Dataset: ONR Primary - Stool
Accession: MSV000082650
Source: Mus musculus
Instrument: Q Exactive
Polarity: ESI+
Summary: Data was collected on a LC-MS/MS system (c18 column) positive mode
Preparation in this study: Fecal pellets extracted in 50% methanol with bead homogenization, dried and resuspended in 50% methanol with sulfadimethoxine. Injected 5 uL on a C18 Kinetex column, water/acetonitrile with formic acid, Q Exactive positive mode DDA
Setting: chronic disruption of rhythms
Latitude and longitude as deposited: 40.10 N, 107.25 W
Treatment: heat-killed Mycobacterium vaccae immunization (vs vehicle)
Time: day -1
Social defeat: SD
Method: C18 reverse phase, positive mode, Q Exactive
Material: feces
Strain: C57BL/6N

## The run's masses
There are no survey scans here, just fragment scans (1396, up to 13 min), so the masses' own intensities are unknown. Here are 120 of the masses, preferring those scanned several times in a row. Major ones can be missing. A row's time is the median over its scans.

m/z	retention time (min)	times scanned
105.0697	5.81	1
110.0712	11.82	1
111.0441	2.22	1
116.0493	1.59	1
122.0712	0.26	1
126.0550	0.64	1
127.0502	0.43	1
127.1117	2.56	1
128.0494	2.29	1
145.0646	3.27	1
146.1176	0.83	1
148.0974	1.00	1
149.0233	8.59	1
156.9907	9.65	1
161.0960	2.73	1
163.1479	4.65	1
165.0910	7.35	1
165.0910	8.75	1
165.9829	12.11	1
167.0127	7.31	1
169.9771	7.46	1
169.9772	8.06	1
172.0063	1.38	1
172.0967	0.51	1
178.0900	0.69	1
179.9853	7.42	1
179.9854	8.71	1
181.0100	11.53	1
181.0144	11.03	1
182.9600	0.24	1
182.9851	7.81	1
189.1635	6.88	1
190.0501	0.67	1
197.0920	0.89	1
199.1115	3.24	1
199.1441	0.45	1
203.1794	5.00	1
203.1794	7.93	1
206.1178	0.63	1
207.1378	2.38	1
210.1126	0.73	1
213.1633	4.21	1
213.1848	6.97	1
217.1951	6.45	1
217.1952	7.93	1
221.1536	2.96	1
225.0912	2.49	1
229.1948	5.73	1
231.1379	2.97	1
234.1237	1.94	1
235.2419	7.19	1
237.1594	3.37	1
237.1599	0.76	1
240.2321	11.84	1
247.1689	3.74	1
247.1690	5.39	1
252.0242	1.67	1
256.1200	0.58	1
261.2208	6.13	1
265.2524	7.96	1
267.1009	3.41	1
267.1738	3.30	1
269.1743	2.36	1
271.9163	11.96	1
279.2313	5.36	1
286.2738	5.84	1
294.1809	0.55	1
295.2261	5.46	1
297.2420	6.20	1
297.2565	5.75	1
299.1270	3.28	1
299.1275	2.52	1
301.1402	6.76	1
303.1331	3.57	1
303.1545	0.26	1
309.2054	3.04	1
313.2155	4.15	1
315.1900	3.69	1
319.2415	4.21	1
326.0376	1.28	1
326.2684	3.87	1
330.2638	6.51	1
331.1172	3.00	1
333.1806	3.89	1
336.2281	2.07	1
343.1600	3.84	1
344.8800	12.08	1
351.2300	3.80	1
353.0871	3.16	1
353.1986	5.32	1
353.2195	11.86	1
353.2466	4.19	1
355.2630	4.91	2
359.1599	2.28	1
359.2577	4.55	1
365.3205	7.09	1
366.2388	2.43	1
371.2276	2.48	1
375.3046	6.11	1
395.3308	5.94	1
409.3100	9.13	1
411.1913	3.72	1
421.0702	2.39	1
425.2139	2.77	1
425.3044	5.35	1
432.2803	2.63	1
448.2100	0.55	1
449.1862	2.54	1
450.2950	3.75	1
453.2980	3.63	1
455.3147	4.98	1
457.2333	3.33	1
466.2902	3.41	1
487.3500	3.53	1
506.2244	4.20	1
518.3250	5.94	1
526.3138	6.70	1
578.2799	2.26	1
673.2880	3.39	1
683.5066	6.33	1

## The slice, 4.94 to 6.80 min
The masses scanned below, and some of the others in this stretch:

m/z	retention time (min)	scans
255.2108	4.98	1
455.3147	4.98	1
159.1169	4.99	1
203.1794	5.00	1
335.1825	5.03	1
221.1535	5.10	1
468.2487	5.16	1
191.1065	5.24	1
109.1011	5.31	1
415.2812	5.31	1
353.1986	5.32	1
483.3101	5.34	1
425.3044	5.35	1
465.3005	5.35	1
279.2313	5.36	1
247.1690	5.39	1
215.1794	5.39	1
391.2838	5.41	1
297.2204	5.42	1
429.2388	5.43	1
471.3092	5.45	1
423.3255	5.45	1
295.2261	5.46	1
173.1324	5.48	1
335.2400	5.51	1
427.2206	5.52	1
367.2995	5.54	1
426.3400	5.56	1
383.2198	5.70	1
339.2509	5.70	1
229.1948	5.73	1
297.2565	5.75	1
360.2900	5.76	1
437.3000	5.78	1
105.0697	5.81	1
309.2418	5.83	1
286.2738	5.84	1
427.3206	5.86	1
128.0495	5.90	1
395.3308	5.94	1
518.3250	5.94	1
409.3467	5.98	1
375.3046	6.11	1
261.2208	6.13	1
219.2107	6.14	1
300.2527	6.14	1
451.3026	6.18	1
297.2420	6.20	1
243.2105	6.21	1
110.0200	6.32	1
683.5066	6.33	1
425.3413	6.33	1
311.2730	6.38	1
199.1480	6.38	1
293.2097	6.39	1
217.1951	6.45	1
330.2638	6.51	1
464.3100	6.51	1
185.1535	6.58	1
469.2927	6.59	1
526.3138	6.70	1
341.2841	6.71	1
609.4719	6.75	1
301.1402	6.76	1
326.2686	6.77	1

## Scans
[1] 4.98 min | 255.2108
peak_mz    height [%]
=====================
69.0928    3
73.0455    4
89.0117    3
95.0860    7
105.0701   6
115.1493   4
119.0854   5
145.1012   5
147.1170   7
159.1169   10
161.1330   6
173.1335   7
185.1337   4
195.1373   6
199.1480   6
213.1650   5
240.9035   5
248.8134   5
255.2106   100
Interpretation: Tentative composition C19H27+.
Annotated peaks: m/z 95.0860 C7H11+ (C12H16 lost); m/z 105.0701 C8H9+ (C11H18 lost); m/z 119.0854 C9H11+ (C10H16 lost); m/z 145.1012 C11H13+ (C8H14 lost); m/z 147.1170 C11H15+ (C8H12 lost); m/z 159.1169 C12H15+ (C7H12 lost); m/z 161.1330 C12H17+ (C7H10 lost); m/z 173.1335 C13H17+ (C6H10 lost); m/z 199.1480 C15H19+ (C4H8 lost); m/z 255.2106 precursor

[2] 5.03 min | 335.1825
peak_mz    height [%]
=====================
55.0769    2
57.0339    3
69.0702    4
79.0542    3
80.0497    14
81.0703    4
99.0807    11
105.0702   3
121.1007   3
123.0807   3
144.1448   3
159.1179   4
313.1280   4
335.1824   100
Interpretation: Tentative composition C17H28NaO5+. This spectrum alone may not be enough to confirm it.
Annotated peaks: m/z 57.0339 C3H5O+; m/z 69.0702 C5H9+; m/z 79.0542 C6H7+; m/z 81.0703 C6H9+; m/z 99.0807 C6H11O+; m/z 105.0702 C8H9+; m/z 121.1007 C9H13+; m/z 123.0807 C8H11O+; m/z 335.1824 precursor
Structure candidates for C17H28O5 [M+Na]+, most likely first: Arteether, CCOC1OC2OC3(C)CCC4C(C)CCC(C1C)C24OO3, p=0.06; C=CCC1(C)C2OC(C)(C)OC2OC1(C)C1COC(C)(C)O1, p=0.04; none of these, p=0.90

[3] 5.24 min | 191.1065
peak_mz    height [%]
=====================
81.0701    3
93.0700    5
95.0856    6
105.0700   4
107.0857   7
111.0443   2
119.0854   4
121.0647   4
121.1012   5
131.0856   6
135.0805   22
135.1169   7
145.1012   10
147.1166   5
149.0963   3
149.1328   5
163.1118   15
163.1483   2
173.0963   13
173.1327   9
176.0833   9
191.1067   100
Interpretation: The ion is C12H15O2+. This scan alone may not settle the call.
Annotated peaks: m/z 81.0701 C6H9+ (C6H6O2 lost); m/z 93.0700 C7H9+ (C5H6O2 lost); m/z 95.0856 C7H11+ (C5H4O2 lost); m/z 105.0700 C8H9+ (C4H6O2 lost); m/z 107.0857 C8H11+ (C4H4O2 lost); m/z 111.0443 C6H7O2+ (C6H8 lost); m/z 119.0854 C9H11+ (C3H4O2 lost); m/z 121.0647 C8H9O+ (C4H6O lost); m/z 121.1012 C9H13+ (C3H2O2 lost); m/z 131.0856 C10H11+ (C2H4O2 lost); m/z 135.0805 C9H11O+ (C3H4O lost); m/z 135.1169 C10H15+ (C2O2 lost); m/z 145.1012 C11H13+ (CH2O2 lost); m/z 147.1166 C11H15+ (CO2 lost); m/z 149.0963 C10H13O+ (C2H2O lost); m/z 163.1118 C11H15O+ (CO lost); m/z 173.0963 C12H13O+ (H2O lost); m/z 176.0833 C11H12O2+•; m/z 191.1067 precursor

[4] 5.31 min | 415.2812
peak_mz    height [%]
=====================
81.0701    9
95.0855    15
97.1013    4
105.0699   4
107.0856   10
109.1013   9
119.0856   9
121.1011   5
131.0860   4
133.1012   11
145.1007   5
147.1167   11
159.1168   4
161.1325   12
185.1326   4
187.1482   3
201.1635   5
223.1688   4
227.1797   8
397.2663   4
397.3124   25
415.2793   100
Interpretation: Fragments with one fitting formula: 161.1325 C12H17+, 159.1168 C12H15+, 147.1167 C11H15+, 145.1007 C11H13+, 133.1012 C10H13+, 131.0860 C10H11+, 121.1011 C9H13+, 119.0856 C9H11+, 109.1013 C8H13+, 107.0856 C8H11+, 105.0699 C8H9+, 97.1013 C7H13+, 95.0855 C7H11+, 81.0701 C6H9+. No confident formula. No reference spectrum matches.

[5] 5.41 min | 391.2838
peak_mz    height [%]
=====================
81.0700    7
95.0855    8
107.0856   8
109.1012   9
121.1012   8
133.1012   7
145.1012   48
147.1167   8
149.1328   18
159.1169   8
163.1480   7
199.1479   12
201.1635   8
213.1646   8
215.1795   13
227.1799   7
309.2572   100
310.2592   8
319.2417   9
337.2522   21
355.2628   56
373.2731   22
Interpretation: C24H38O4, seen as [M+H]+. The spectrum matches 12-Ketolithocholic acid, CC(CCC(=O)O)C1CCC2C3CCC4CC(O)CCC4(C)C3CC(=O)C12C (MSI level 2). Belongs to Lipids and lipid-like molecules / Steroids and steroid derivatives.
Annotated peaks: m/z 81.0700 C6H9+; m/z 95.0855 C7H11+; m/z 107.0856 C8H11+; m/z 109.1012 C8H13+; m/z 121.1012 C9H13+; m/z 133.1012 C10H13+; m/z 145.1012 C11H13+; m/z 147.1167 C11H15+; m/z 149.1328 C11H17+; m/z 159.1169 C12H15+; m/z 163.1480 C12H19+; m/z 199.1479 C15H19+ (C9H20O4 lost); m/z 201.1635 C15H21+ (C9H18O4 lost); m/z 213.1646 C16H21+ (C8H18O4 lost); m/z 215.1795 C16H23+ (C8H16O4 lost); m/z 227.1799 C17H23+ (C7H16O4 lost); m/z 309.2572 C23H33+; m/z 319.2417 C24H31+; m/z 337.2522 C24H33O+ (3 H2O lost); m/z 355.2628 C24H35O2+ (2 H2O lost); m/z 373.2731 C24H37O3+ (H2O lost)

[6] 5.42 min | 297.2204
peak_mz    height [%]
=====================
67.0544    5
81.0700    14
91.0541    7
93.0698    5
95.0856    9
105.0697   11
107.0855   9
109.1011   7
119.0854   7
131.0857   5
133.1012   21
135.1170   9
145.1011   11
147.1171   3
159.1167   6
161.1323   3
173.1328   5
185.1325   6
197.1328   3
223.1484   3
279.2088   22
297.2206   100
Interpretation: Tentative composition C21H29O+.
Annotated peaks: m/z 67.0544 C5H7+; m/z 81.0700 C6H9+; m/z 91.0541 C7H7+; m/z 93.0698 C7H9+; m/z 95.0856 C7H11+; m/z 105.0697 C8H9+ (C13H20O lost); m/z 107.0855 C8H11+ (C13H18O lost); m/z 109.1011 C8H13+ (C13H16O lost); m/z 119.0854 C9H11+ (C12H18O lost); m/z 131.0857 C10H11+ (C11H18O lost); m/z 133.1012 C10H13+ (C11H16O lost); m/z 135.1170 C10H15+ (C11H14O lost); m/z 145.1011 C11H13+ (C10H16O lost); m/z 147.1171 C11H15+ (C10H14O lost); m/z 159.1167 C12H15+ (C9H14O lost); m/z 161.1323 C12H17+ (C9H12O lost); m/z 173.1328 C13H17+ (C8H12O lost); m/z 185.1325 C14H17+ (C7H12O lost); m/z 197.1328 C15H17+ (C6H12O lost); m/z 223.1484 C17H19+ (C4H10O lost); m/z 297.2206 precursor
Structure candidates for C21H28O [M+H]+, most likely first: C#CC1(O)CCC2C3CC=C4C=CCCC4C3CCC21CC, p=0.11; none of these, p=0.89

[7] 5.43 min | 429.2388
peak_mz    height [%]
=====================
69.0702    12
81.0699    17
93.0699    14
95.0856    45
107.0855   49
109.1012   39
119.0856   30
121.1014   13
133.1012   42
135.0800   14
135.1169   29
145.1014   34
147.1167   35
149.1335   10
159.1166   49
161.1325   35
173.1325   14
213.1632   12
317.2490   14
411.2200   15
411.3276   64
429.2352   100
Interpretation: Elutes with scan 5, and together they fit one molecule, C24H38O4, as [M+H]+ there and [M+K]+ here. From this scan alone: Fragments with one fitting formula: 173.1325 C13H17+, 161.1325 C12H17+, 159.1166 C12H15+, 147.1167 C11H15+, 145.1014 C11H13+, 135.1169 C10H15+, 133.1012 C10H13+, 121.1014 C9H13+, 119.0856 C9H11+, 109.1012 C8H13+, 107.0855 C8H11+, 95.0856 C7H11+, 93.0699 C7H9+, 81.0699 C6H9+, 69.0702 C5H9+. No confident formula. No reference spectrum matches.

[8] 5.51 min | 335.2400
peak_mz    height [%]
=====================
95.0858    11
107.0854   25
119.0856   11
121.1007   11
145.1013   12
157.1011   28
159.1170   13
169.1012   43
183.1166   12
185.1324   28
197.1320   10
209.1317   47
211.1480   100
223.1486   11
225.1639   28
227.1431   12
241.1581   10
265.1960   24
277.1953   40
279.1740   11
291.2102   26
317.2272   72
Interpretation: Fragments with one fitting formula: 159.1170 C12H15+, 145.1013 C11H13+, 121.1007 C9H13+, 119.0856 C9H11+, 107.0854 C8H11+, 95.0858 C7H11+. No confident formula. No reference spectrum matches.

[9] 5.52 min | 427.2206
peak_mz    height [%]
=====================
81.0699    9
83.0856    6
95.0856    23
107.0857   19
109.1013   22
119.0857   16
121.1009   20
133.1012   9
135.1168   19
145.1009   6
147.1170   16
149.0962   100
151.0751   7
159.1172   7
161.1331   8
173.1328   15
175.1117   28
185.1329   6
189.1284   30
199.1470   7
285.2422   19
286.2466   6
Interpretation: Fragments with one fitting formula: 173.1328 C13H17+, 161.1331 C12H17+, 159.1172 C12H15+, 149.0962 C10H13O+, 147.1170 C11H15+, 145.1009 C11H13+, 135.1168 C10H15+, 133.1012 C10H13+, 121.1009 C9H13+, 119.0857 C9H11+, 109.1013 C8H13+, 107.0857 C8H11+, 95.0856 C7H11+, 83.0856 C6H11+, 81.0699 C6H9+. No confident formula. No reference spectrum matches.

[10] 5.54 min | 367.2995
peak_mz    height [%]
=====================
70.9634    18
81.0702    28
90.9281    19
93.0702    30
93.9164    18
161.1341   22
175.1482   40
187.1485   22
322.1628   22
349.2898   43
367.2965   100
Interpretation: Tentative composition C26H39O+.
Annotated peaks: m/z 81.0702 C6H9+; m/z 93.0702 C7H9+; m/z 175.1482 C13H19+ (C13H20O lost); m/z 187.1485 C14H19+ (C12H20O lost); m/z 349.2898 C26H37+ (H2O lost); m/z 367.2965 precursor
Structure candidates for C26H38O [M+H]+, most likely first: CC(C=CC=C(C)C=CCCCO)=CC=CC=C(C)C=CC1CCCCC1, p=0.12; Cc1ccccc1C1CCC2C3CCC4CC(O)CCC4(C)C3CCC12C, p=0.07; C=C1CCCCC1=CC=C1CCCC2(C)C(CC=CC(C)C(C)=O)CCC12, p=0.03; none of these, p=0.78

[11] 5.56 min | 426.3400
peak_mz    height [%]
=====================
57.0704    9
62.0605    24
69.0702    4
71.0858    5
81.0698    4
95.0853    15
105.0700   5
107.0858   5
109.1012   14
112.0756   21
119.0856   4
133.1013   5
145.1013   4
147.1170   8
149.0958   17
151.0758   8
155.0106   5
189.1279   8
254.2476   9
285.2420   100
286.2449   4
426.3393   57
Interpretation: Fragments with one fitting formula: 151.0758 C9H11O2+, 147.1170 C11H15+, 112.0756 C6H10NO+, 109.1012 C8H13+, 95.0853 C7H11+, 71.0858 C5H11+, 62.0605 C2H8NO+, 57.0704 C4H9+. No confident formula. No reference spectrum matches.

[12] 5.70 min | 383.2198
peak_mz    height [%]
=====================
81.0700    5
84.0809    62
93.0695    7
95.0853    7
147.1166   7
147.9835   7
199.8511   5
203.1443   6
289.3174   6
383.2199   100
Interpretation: Fragments with one fitting formula: 147.1166 C11H15+, 95.0853 C7H11+, 93.0695 C7H9+, 84.0809 C5H10N+, 81.0700 C6H9+. No confident formula. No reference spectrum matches.

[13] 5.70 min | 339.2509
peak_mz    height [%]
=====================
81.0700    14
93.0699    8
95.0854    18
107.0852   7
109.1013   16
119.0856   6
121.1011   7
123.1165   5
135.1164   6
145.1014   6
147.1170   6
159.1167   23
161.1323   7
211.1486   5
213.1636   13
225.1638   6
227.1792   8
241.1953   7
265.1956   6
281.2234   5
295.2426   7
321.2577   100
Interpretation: Fragments with one fitting formula: 161.1323 C12H17+, 135.1164 C10H15+, 123.1165 C9H15+, 121.1011 C9H13+, 119.0856 C9H11+, 109.1013 C8H13+, 107.0852 C8H11+, 95.0854 C7H11+, 93.0699 C7H9+, 81.0700 C6H9+. No confident formula. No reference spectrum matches.

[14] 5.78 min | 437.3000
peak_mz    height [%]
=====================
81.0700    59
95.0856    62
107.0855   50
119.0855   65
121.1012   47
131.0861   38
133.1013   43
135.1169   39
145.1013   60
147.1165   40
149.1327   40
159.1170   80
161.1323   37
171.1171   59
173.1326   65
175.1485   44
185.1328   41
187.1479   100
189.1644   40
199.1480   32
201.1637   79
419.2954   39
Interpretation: Fragments with one fitting formula: 173.1326 C13H17+, 171.1171 C13H15+, 161.1323 C12H17+, 159.1170 C12H15+, 149.1327 C11H17+, 147.1165 C11H15+, 145.1013 C11H13+, 135.1169 C10H15+, 133.1013 C10H13+, 131.0861 C10H11+, 121.1012 C9H13+, 119.0855 C9H11+, 107.0855 C8H11+, 95.0856 C7H11+, 81.0700 C6H9+. No confident formula. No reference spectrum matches.

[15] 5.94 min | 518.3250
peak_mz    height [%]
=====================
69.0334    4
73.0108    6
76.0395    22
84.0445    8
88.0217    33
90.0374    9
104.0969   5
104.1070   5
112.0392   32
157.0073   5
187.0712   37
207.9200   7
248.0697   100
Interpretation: Fragments with one fitting formula: 112.0392 C5H6NO2+, 104.1070 C5H14NO+, 84.0445 C4H6NO+, 76.0395 C2H6NO2+. No confident formula. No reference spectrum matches.

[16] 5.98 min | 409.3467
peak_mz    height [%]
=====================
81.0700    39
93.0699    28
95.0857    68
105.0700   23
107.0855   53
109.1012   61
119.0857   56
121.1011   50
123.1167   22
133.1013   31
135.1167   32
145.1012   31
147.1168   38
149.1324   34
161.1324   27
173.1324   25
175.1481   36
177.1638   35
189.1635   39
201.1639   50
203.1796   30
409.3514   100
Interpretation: Formula candidates: C29H45O+, score 0.90. If C29H45O+: fragment formulas: 203.1796 C15H23+, 201.1639 C15H21+, 189.1635 C14H21+, 177.1638 C13H21+, 175.1481 C13H19+, 173.1324 C13H17+, 161.1324 C12H17+, 149.1324 C11H17+, 147.1168 C11H15+, 145.1012 C11H13+, 135.1167 C10H15+, 133.1013 C10H13+, 123.1167 C9H15+, 121.1011 C9H13+, 119.0857 C9H11+, 109.1012 C8H13+, 107.0855 C8H11+, 105.0700 C8H9+, 95.0857 C7H11+, 93.0699 C7H9+, 81.0700 C6H9+. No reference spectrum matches.

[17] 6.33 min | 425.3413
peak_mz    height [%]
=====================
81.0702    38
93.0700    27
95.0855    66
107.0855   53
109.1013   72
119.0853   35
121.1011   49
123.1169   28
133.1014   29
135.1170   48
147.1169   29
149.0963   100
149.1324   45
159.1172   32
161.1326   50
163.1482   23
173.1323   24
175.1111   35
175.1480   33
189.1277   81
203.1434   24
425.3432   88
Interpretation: Tentatively alpha-Tocotrienol, CC(C)=CCCC(C)=CCCC(C)=CCCC1(C)CCc2c(C)c(O)c(C)c(C)c2O1 or a related isomer (C29H44O2, [M+H]+). This scan alone may not settle the call.
Annotated peaks: m/z 81.0702 C6H9+; m/z 93.0700 C7H9+; m/z 95.0855 C7H11+; m/z 107.0855 C8H11+; m/z 109.1013 C8H13+; m/z 119.0853 C9H11+; m/z 121.1011 C9H13+; m/z 123.1169 C9H15+; m/z 133.1014 C10H13+; m/z 135.1170 C10H15+; m/z 147.1169 C11H15+; m/z 149.0963 C10H13O+; m/z 149.1324 C11H17+; m/z 159.1172 C12H15+; m/z 161.1326 C12H17+; m/z 163.1482 C12H19+; m/z 173.1323 C13H17+; m/z 175.1111 C12H15O+; m/z 175.1480 C13H19+; m/z 189.1277 C13H17O+; m/z 203.1434 C14H19O+; m/z 425.3432 precursor
Structure candidates for C29H44O2 [M+H]+, most likely first: alpha-Tocotrienol, CC(C)=CCCC(C)=CCCC(C)=CCCC1(C)CCc2c(C)c(O)c(C)c(C)c2O1, p=0.40; CC(=CCCC(C)=CCCC(C)=CCCC1(C)CCc2c(C)cc(C)c(C)c2O1)CO (in silico), p=0.03; none of these, p=0.57

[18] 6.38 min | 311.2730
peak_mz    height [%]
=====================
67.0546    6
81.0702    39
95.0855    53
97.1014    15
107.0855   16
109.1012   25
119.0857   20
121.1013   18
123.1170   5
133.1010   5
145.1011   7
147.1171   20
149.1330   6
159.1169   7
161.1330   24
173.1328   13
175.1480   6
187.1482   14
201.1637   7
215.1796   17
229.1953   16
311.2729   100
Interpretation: Tentative composition C23H35+. This scan alone may not settle the call.
Annotated peaks: m/z 67.0546 C5H7+; m/z 81.0702 C6H9+; m/z 95.0855 C7H11+; m/z 97.1014 C7H13+; m/z 107.0855 C8H11+; m/z 109.1012 C8H13+; m/z 119.0857 C9H11+ (C14H24 lost); m/z 121.1013 C9H13+ (C14H22 lost); m/z 123.1170 C9H15+ (C14H20 lost); m/z 133.1010 C10H13+ (C13H22 lost); m/z 145.1011 C11H13+ (C12H22 lost); m/z 147.1171 C11H15+ (C12H20 lost); m/z 149.1330 C11H17+ (C12H18 lost); m/z 159.1169 C12H15+ (C11H20 lost); m/z 161.1330 C12H17+ (C11H18 lost); m/z 173.1328 C13H17+ (C10H18 lost); m/z 175.1480 C13H19+ (C10H16 lost); m/z 187.1482 C14H19+ (C9H16 lost); m/z 201.1637 C15H21+ (C8H14 lost); m/z 215.1796 C16H23+ (C7H12 lost); m/z 229.1953 C17H25+ (C6H10 lost); m/z 311.2729 precursor

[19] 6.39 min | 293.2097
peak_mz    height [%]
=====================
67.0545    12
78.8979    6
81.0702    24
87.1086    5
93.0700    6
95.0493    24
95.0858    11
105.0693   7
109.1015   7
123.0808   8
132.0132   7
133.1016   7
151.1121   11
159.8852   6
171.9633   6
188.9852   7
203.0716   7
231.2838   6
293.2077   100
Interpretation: Fragments with one fitting formula: 151.1121 C10H15O+, 133.1016 C10H13+, 123.0808 C8H11O+, 109.1015 C8H13+, 105.0693 C8H9+, 95.0858 C7H11+, 95.0493 C6H7O+, 93.0700 C7H9+, 81.0702 C6H9+, 67.0545 C5H7+. Formula candidates: C18H29O3+, score 0.31. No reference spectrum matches. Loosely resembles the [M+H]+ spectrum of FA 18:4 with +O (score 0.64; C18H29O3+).

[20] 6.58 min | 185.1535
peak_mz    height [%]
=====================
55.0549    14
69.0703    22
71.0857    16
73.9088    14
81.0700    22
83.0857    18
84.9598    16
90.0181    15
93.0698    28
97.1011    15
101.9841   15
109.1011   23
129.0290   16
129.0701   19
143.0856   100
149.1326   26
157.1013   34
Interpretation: C11H21O2+; most likely C11H20O2 as [M+H]+. No structure assigned.

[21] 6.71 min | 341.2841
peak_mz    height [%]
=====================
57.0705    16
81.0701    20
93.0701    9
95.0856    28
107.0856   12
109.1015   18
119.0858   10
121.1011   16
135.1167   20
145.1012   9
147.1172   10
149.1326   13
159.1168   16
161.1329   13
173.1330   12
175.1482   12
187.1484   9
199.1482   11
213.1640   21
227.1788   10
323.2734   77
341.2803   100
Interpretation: Level 2: Lithocholic acid | C24H40O3 | [M+H-2H2O]+ | CC(CCC(=O)O)C1CCC2C3CCC4CC(O)CCC4(C)C3CCC12C. Compound class: Steroids and steroid derivatives.
Annotated peaks: m/z 81.0701 C6H9+; m/z 93.0701 C7H9+; m/z 95.0856 C7H11+; m/z 107.0856 C8H11+; m/z 109.1015 C8H13+; m/z 119.0858 C9H11+; m/z 121.1011 C9H13+; m/z 135.1167 C10H15+; m/z 145.1012 C11H13+ (C13H24O lost); m/z 147.1172 C11H15+ (C13H22O lost); m/z 149.1326 C11H17+ (C13H20O lost); m/z 159.1168 C12H15+ (C12H22O lost); m/z 161.1329 C12H17+ (C12H20O lost); m/z 173.1330 C13H17+ (C11H20O lost); m/z 175.1482 C13H19+ (C11H18O lost); m/z 187.1484 C14H19+ (C10H18O lost); m/z 199.1482 C15H19+ (C9H18O lost); m/z 213.1640 C16H21+ (C8H16O lost); m/z 227.1788 C17H23+ (C7H14O lost); m/z 323.2734 C24H35+ (H2O lost); m/z 341.2803 precursor

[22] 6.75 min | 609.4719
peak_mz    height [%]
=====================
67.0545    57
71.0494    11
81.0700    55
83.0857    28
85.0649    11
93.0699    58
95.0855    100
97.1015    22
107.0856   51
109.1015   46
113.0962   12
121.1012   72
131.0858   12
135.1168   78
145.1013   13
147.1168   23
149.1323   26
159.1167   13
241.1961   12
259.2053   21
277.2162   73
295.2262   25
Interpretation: Formula candidates: C36H65O7+, score 0.88. If right, neutral C36H64O7, [M+H]+. If C36H65O7+: assigned product ions: 295.2262 C18H31O3+, 277.2162 C18H29O2+, 259.2053 C18H27O+, 241.1961 C18H25+, 159.1167 C12H15+, 149.1323 C11H17+, 147.1168 C11H15+, 145.1013 C11H13+, 135.1168 C10H15+, 131.0858 C10H11+, 121.1012 C9H13+, 113.0962 C7H13O+, 109.1015 C8H13+, 107.0856 C8H11+, 97.1015 C7H13+, 95.0855 C7H11+, 93.0699 C7H9+, 85.0649 C5H9O+, 83.0857 C6H11+, 81.0700 C6H9+, 71.0494 C4H7O+, 67.0545 C5H7+. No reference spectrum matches.

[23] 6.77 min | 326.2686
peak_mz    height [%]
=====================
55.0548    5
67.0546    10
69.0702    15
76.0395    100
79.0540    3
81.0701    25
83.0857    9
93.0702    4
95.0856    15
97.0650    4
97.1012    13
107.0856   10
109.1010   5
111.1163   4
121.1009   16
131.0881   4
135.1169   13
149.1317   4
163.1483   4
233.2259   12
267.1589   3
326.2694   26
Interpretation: The ion is C19H36NO3+. Class: Carboxylic acids and derivatives.
Annotated peaks: m/z 55.0548 C4H7+; m/z 67.0546 C5H7+; m/z 69.0702 C5H9+; m/z 76.0395 C2H6NO2+; m/z 81.0701 C6H9+; m/z 83.0857 C6H11+; m/z 93.0702 C7H9+; m/z 95.0856 C7H11+; m/z 97.1012 C7H13+; m/z 107.0856 C8H11+; m/z 109.1010 C8H13+; m/z 121.1009 C9H13+; m/z 135.1169 C10H15+ (C9H21NO3 lost); m/z 233.2259 C17H29+ (C2H7NO3 lost); m/z 326.2694 precursor

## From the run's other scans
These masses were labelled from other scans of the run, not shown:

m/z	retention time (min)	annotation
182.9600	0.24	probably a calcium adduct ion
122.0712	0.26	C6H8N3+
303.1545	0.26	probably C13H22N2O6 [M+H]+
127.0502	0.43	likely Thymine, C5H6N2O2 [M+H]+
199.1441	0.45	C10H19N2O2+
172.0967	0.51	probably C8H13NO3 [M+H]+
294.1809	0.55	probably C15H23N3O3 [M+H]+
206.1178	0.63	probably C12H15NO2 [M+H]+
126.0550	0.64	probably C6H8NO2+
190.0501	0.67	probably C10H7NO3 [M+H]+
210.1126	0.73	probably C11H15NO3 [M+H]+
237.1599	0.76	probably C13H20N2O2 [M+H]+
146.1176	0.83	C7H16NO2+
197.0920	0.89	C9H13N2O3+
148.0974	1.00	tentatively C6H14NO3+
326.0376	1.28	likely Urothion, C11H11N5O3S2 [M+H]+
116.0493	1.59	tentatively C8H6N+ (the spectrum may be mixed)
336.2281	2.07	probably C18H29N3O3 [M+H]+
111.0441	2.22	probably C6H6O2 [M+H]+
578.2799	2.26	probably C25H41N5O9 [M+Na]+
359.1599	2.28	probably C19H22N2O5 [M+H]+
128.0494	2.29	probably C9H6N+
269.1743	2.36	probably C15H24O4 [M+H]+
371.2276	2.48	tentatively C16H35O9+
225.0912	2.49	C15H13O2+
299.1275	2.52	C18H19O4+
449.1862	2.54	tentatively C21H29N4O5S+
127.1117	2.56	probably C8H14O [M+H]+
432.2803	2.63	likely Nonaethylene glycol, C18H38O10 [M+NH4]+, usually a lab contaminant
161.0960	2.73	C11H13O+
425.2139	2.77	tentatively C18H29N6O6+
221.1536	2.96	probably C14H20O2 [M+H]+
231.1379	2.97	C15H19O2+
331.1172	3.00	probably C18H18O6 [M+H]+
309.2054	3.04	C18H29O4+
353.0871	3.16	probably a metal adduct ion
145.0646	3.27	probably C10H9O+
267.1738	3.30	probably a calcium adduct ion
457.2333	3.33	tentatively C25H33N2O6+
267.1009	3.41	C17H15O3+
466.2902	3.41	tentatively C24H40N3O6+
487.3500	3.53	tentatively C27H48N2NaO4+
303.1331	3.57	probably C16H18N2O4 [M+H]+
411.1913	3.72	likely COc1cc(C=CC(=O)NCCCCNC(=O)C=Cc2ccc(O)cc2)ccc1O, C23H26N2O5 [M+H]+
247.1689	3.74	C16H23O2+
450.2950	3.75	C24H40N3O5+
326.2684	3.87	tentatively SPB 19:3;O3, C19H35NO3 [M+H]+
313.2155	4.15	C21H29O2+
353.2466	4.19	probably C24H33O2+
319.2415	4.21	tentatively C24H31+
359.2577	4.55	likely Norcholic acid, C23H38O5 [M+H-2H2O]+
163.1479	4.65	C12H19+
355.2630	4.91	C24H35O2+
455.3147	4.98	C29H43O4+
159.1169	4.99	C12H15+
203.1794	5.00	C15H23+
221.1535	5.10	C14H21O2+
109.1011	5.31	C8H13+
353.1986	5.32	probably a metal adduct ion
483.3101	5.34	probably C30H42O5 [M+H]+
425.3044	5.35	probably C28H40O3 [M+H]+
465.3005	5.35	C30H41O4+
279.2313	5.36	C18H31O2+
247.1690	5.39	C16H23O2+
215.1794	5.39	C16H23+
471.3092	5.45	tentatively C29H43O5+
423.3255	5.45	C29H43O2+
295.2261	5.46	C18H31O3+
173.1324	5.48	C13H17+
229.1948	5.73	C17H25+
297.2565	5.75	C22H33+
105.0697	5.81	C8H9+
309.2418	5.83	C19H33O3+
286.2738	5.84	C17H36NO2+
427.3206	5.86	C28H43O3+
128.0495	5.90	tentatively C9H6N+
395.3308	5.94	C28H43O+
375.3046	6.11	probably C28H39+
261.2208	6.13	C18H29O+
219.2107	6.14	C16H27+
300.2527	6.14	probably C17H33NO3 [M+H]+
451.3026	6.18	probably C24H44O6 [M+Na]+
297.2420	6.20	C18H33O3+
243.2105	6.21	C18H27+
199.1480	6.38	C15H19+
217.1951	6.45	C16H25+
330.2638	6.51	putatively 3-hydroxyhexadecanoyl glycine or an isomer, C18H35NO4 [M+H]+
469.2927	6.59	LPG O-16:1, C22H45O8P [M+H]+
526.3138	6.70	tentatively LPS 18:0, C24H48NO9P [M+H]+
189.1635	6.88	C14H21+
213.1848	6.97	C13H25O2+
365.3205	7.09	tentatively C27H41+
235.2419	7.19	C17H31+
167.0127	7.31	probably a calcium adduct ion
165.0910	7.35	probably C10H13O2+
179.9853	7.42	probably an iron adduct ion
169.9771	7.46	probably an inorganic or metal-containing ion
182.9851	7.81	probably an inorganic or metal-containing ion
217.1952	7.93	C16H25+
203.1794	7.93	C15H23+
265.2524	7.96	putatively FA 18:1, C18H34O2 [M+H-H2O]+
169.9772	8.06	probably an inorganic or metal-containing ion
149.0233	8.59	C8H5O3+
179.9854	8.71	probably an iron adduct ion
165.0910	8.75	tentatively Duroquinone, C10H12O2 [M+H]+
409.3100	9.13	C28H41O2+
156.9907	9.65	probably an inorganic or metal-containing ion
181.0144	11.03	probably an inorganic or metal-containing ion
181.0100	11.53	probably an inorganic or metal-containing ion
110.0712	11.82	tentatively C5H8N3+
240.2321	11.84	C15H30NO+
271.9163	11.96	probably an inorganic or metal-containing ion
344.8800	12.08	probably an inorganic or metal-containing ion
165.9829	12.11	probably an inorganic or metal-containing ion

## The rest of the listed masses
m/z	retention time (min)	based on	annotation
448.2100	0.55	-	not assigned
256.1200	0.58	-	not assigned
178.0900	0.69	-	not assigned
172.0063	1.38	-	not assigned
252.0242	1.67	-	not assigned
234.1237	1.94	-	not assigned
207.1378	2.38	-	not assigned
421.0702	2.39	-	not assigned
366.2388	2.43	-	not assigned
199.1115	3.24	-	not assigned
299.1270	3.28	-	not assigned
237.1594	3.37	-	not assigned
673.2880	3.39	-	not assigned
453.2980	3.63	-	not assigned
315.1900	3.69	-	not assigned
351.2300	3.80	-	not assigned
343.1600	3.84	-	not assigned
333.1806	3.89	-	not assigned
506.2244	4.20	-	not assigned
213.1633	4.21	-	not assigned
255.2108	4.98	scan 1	tentatively C19H27+
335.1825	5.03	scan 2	tentatively C17H28NaO5+
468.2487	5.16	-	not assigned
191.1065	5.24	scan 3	probably C12H15O2+
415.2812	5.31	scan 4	not assigned
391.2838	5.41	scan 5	putatively 12-Ketolithocholic acid, C24H38O4 [M+H]+
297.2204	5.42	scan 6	tentatively C21H29O+
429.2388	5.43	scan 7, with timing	probably [M+K]+ of the molecule that gives 391.2838 (putatively 12-Ketolithocholic acid)
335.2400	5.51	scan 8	not assigned
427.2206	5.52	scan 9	not assigned
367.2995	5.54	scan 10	tentatively C26H39O+
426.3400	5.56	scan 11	not assigned
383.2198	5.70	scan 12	not assigned
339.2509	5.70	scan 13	not assigned
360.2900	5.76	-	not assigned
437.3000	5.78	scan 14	not assigned
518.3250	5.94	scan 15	not assigned
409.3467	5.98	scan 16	not assigned
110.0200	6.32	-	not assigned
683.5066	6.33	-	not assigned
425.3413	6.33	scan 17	tentatively alpha-Tocotrienol or an isomer, C29H44O2 [M+H]+
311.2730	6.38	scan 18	tentatively C23H35+
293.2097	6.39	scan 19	not assigned
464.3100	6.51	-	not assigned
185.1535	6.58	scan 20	probably C11H20O2 [M+H]+
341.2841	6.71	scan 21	putatively Lithocholic acid, C24H40O3 [M+H-2H2O]+
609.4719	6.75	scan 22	not assigned
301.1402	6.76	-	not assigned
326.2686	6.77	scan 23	C19H36NO3+
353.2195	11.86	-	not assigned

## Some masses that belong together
- At 5.41 min, 2 masses probably come from one molecule, putatively 12-Ketolithocholic acid (C24H38O4): 391.2838 [M+H]+ and 429.2388 [M+K]+.